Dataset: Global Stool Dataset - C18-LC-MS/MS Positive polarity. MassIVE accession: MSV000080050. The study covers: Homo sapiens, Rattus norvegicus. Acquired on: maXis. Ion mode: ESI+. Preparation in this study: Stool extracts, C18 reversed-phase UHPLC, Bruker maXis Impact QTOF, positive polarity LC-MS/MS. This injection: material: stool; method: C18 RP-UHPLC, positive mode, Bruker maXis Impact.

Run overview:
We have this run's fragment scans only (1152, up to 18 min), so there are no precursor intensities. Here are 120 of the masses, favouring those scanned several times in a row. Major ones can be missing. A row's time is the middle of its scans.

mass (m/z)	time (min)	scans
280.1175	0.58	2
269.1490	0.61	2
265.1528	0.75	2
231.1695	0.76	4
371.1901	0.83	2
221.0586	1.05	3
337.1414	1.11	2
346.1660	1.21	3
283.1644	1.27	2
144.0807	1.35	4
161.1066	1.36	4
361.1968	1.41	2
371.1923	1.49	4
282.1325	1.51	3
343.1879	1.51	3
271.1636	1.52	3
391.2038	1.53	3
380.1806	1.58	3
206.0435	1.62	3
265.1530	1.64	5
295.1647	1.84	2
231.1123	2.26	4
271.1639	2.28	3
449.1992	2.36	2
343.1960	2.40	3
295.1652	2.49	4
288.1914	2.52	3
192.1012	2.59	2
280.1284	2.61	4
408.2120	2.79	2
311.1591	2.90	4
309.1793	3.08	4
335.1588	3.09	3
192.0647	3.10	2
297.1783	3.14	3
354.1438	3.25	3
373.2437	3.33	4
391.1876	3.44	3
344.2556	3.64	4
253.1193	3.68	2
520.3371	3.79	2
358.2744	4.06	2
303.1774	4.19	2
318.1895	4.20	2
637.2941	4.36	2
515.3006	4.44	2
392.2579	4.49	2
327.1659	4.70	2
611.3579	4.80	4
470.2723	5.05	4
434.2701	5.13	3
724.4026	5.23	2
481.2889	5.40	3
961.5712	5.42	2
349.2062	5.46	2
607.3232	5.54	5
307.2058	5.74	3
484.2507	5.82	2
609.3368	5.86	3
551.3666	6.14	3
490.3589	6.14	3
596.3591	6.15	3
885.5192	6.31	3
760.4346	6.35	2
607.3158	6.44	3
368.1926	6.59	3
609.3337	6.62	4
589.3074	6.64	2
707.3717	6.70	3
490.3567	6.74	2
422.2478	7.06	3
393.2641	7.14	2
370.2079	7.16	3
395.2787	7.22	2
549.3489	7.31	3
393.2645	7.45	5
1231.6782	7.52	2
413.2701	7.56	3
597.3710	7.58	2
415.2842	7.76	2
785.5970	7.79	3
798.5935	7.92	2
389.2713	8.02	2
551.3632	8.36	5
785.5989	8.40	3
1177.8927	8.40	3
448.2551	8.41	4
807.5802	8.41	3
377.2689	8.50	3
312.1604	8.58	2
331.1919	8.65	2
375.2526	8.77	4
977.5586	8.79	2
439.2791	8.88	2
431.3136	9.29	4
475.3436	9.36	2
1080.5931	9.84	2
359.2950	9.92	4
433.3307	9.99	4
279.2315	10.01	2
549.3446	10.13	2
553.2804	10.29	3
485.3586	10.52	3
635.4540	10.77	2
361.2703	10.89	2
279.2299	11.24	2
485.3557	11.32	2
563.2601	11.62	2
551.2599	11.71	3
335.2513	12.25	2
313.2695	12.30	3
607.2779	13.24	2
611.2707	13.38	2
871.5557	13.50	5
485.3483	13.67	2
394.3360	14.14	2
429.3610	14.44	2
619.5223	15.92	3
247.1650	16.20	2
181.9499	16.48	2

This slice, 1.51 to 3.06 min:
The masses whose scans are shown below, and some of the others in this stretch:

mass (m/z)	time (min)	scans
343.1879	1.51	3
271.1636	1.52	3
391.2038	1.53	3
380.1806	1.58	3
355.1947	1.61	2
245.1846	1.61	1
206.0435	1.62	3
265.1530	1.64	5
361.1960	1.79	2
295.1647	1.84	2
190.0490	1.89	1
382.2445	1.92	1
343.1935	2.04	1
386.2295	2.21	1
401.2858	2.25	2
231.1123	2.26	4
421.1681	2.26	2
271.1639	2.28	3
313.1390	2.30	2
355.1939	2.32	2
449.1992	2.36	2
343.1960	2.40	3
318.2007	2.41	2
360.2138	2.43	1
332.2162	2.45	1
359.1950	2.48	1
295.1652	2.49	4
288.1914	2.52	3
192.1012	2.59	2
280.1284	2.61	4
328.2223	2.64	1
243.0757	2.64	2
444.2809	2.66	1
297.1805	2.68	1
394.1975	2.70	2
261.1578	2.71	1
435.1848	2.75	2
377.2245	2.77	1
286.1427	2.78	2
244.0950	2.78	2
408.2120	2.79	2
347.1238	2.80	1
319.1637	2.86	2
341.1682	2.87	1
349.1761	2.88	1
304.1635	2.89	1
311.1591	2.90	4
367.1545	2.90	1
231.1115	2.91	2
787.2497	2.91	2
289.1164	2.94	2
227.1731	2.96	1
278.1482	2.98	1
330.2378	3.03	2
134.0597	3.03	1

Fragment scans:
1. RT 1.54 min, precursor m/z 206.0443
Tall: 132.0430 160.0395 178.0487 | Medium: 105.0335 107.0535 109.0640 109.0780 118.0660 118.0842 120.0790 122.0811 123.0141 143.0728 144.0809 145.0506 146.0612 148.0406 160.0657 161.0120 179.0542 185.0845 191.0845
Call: Tentative composition C10H8NO4+. Estimated probability 0.84.
Peak formulas, by exact mass: m/z 105.0335 C7H5O+; m/z 118.0660 C8H8N+ loss of C2O4; m/z 148.0406 C8H6NO2+ loss of C2H2O2; m/z 160.0395 C9H6NO2+ loss of CH2O2; m/z 178.0487 C9H8NO3+ loss of CO
Candidates for C10H7NO4 [M+H]+, with the chance of each: xanthurenic acid, O=C(O)c1cc(O)c2cccc(O)c2n1, p=0.17; 6-hydroxykynurenic acid, O=C(O)c1cc(=O)c2cc(O)ccc2[nH]1, p=0.06; none of these, p=0.77

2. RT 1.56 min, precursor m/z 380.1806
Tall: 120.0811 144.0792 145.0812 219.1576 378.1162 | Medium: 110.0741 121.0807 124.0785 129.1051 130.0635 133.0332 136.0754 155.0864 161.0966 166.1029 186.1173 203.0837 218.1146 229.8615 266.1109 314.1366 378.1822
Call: Tentative composition C16H27N3NaO6+. Another ion of the same compound would help confirm this. Estimated probability 0.53.
Peak formulas, by exact mass: m/z 120.0811 C8H10N+; m/z 130.0635 C7H9NNa+; m/z 136.0754 C8H10NO+; m/z 144.0792 C8H11NNa+; m/z 155.0864 C12H11+; m/z 161.0966 C11H13O+; m/z 266.1109 C10H17N3NaO4+

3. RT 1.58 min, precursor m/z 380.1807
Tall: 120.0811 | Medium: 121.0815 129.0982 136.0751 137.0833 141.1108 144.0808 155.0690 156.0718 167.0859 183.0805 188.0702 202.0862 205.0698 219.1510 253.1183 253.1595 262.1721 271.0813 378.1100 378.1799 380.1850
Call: Tentative composition C16H27N3NaO6+. Another ion of the same compound would help confirm this. Estimated probability 0.71.
Peak formulas, by exact mass: m/z 120.0811 C8H10N+; m/z 144.0808 C10H10N+; m/z 155.0690 C6H12NaO3+; m/z 167.0859 C13H11+; m/z 183.0805 C13H11O+; m/z 219.1510 C13H19N2O+

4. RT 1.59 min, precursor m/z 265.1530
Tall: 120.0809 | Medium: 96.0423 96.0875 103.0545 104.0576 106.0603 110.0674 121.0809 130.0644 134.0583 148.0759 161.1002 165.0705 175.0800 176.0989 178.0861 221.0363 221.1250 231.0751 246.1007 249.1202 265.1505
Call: Small ions: 103.0545 C8H7+. Candidate ion formulas, none certain: C9H21N4O5+ 0.18.

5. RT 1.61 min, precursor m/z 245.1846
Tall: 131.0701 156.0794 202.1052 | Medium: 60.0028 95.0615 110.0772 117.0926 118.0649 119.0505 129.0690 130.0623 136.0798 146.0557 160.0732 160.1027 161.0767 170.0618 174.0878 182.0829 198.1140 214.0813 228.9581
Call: No annotation.

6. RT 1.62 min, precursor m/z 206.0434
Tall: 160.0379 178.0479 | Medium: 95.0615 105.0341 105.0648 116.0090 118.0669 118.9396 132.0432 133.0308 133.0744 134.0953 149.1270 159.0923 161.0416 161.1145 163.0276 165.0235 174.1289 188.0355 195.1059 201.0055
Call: Neutral losses: CO to 178.0479, CH2O2 to 160.0379, C2H2O3 to 132.0432.

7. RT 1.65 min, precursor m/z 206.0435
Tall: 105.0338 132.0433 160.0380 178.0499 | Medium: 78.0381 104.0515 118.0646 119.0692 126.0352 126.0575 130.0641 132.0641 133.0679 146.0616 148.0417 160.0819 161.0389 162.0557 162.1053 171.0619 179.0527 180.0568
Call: Neutral losses: CH2O2 to 160.0380, C2H2O3 to 132.0433.

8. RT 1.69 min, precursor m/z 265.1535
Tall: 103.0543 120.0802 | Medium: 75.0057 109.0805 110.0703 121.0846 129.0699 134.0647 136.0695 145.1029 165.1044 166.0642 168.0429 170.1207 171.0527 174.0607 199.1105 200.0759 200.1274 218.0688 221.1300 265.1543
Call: C14H21N2O3+; most likely C14H20N2O3 as [M+H]+. No structure assigned. Estimated probability 0.89. Class: Carboxylic acids and derivatives. A better scan would help confirm this.
Peak formulas, by exact mass: m/z 103.0543 C8H7+; m/z 120.0802 C8H10N+; m/z 129.0699 C10H9+; m/z 145.1029 C11H13+; m/z 166.0642 C12H8N+; m/z 200.1274 C10H18NO3+ loss of C4H3N; m/z 221.1300 C12H17N2O2+ loss of C2H4O; m/z 265.1543 precursor
Candidates for C14H20N2O3 [M+H]+, with the chance of each: Phenylalanylvaline, CC(C)C(NC(=O)C(N)Cc1ccccc1)C(=O)O, p=0.12; none of these, p=0.88

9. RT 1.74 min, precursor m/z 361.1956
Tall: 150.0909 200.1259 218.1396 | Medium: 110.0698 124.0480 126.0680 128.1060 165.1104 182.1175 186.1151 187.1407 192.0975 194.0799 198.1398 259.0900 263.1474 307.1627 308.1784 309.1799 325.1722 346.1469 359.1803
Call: Neutral losses: 2 H2O to 325.1722, 3 H2O to 307.1627.

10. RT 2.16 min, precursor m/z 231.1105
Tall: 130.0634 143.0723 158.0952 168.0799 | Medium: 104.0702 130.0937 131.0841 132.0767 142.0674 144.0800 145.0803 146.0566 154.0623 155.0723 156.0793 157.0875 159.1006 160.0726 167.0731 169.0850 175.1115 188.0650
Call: Small ions: 104.0702 C4H10NO2+.

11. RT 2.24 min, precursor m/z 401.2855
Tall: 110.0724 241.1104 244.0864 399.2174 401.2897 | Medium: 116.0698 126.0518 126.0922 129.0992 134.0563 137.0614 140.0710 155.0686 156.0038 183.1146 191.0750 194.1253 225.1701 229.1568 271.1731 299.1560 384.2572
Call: Neutral losses: NH3 to 384.2572. Small ions: 116.0698 C5H10NO2+.

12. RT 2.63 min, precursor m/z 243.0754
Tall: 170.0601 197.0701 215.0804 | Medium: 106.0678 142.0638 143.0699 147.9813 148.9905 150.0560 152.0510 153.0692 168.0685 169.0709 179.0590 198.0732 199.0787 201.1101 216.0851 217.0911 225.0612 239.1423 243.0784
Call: Tentative composition C13H11N2O3+. A better scan would help confirm this. Estimated probability 0.76.
Peak formulas, by exact mass: m/z 150.0560 C8H8NO2+ loss of C5H3NO; m/z 152.0510 C11H6N+ loss of C2H5NO3; m/z 153.0692 C12H9+ loss of CH2N2O3; m/z 170.0601 C11H8NO+ loss of C2H3NO2; m/z 197.0701 C12H9N2O+ loss of CH2O2; m/z 215.0804 C12H11N2O2+ loss of CO; m/z 243.0784 precursor

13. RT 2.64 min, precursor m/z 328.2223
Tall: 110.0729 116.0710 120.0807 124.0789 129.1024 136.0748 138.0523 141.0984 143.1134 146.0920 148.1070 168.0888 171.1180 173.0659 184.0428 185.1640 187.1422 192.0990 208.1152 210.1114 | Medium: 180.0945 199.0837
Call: Tentative composition C16H30N3O4+. A better scan would help confirm this. Estimated probability 0.72.
Peak formulas, by exact mass: m/z 116.0710 C5H10NO2+; m/z 120.0807 C8H10N+; m/z 129.1024 C6H13N2O+; m/z 136.0748 C8H10NO+; m/z 146.0920 C5H12N3O2+; m/z 148.1070 C5H14N3O2+; m/z 171.1180 C13H15+; m/z 185.1640 C10H21N2O+; m/z 192.0990 C6H14N3O4+; m/z 210.1114 C11H16NO3+

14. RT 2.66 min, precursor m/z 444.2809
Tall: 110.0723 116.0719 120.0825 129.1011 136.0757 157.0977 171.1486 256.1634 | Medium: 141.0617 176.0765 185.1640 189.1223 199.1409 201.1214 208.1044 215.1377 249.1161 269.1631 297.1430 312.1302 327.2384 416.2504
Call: C20H38N5O6+; most likely C20H37N5O6 as [M+H]+. No structure assigned. A better scan would help confirm this. Estimated probability 0.76.
Peak formulas, by exact mass: m/z 110.0723 C5H8N3+; m/z 116.0719 C5H10NO2+; m/z 120.0825 C8H10N+; m/z 136.0757 C8H10NO+; m/z 157.0977 C7H13N2O2+; m/z 171.1486 C9H19N2O+; m/z 208.1044 C5H14N5O4+; m/z 256.1634 C7H22N5O5+; m/z 297.1430 C14H21N2O5+; m/z 327.2384 C16H31N4O3+; m/z 416.2504 C18H34N5O6+ loss of C2H4
Candidates for C20H37N5O6 [M+H]+, with the chance of each: CC(NC(=O)C(NC(=O)C(N)C(C)C)C(C)C)C(=O)NCC(=O)NC(C(=O)O)C(C)C (in silico), p=0.13; none of these, p=0.87

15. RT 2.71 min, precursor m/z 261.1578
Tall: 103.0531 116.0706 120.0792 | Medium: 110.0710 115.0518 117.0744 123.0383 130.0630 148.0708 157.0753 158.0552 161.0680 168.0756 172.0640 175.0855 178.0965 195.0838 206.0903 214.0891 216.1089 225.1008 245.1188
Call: Small ions: 116.0706 C5H10NO2+. Candidate ion formulas, none certain: C10H21N4O4+ 0.18.

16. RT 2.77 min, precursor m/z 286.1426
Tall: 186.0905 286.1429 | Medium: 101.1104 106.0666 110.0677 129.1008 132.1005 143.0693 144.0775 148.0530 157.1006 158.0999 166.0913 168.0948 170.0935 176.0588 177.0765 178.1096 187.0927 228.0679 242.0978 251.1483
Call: Tentative composition C17H20NO3+. A better scan would help confirm this.

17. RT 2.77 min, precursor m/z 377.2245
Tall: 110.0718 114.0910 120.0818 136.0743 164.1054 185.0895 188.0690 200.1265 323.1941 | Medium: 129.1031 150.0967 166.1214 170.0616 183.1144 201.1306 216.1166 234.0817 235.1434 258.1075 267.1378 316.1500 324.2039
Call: Small ions: 120.0818 C8H10N+.

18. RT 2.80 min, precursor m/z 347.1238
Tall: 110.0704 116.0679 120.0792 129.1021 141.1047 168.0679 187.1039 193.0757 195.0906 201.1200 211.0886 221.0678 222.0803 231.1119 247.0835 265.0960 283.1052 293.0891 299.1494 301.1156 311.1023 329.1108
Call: Neutral losses: H2O to 329.1108, 2 H2O to 311.1023, CH2O2 to 301.1156, CH2O2 + H2O to 283.1052. Candidate ion formulas, none certain: C15H20N2NaO6+ 0.27.

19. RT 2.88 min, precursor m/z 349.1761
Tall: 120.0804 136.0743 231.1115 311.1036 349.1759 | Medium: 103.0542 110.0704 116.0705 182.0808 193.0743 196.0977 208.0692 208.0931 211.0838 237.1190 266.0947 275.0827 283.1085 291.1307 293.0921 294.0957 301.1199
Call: Small ions: 116.0705 C5H10NO2+.

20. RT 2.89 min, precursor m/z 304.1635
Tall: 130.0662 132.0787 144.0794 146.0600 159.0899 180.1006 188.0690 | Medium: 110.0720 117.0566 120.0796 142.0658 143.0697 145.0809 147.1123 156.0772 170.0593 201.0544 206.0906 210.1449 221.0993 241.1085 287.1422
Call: Small ions: 147.1123 C6H15N2O2+, 142.0658 C10H8N+.

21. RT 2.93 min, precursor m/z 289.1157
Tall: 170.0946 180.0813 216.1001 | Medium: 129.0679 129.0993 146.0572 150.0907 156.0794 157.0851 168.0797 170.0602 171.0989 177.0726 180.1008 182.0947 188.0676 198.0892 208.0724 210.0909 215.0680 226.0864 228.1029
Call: No annotation.

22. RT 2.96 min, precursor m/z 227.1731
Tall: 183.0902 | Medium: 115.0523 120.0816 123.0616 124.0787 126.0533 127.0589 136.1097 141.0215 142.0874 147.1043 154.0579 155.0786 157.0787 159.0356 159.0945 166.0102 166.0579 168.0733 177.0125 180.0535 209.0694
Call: Neutral losses: C3H9NO2 to 136.1097.

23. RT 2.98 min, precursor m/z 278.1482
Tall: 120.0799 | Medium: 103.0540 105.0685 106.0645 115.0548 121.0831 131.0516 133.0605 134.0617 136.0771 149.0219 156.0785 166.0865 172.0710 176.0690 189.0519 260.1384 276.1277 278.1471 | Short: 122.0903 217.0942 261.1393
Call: Neutral losses: H2O to 260.1384. Small ions: 136.0771 C8H10NO+, 115.0548 C9H7+.

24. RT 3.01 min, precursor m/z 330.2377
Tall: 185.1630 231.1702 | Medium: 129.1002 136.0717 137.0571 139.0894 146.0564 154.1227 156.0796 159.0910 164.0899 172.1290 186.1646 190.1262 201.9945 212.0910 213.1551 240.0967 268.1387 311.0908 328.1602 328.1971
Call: Tentative composition C16H32N3O4+. A better scan would help confirm this.

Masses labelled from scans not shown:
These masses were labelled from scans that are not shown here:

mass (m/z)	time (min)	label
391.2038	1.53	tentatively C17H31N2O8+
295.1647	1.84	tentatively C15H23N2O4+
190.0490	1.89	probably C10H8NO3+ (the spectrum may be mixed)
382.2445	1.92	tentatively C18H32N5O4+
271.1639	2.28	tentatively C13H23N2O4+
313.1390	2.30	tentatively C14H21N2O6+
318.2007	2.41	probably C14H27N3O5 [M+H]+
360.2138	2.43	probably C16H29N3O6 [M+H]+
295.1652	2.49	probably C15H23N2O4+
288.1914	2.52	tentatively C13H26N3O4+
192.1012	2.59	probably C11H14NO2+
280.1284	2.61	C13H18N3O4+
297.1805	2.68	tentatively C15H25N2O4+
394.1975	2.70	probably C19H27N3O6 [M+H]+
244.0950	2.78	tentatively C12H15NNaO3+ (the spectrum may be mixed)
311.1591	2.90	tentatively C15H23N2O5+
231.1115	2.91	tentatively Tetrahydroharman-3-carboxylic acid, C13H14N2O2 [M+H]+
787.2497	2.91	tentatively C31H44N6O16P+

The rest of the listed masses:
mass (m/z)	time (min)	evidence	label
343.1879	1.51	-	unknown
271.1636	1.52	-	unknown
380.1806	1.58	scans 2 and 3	tentatively C16H27N3NaO6+
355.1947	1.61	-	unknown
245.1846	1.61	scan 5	unknown
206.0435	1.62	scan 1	tentatively C10H8NO4+
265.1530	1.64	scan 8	probably C14H20N2O3 [M+H]+
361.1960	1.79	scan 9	unknown
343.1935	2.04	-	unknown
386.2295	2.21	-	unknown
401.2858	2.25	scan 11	unknown
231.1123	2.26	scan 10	unknown
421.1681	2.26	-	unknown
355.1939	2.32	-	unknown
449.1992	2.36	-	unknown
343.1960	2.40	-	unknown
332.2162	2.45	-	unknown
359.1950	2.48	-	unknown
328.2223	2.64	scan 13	tentatively C16H30N3O4+
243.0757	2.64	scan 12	tentatively C13H11N2O3+
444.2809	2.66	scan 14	probably C20H37N5O6 [M+H]+
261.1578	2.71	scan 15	unknown
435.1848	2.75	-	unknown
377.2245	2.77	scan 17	unknown
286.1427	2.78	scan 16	tentatively C17H20NO3+
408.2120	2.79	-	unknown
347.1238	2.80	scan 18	unknown
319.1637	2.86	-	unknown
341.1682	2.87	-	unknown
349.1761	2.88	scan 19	unknown
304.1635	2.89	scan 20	unknown
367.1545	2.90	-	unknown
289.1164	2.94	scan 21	unknown
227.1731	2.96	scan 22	unknown
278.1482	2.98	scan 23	unknown
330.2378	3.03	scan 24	tentatively C16H32N3O4+
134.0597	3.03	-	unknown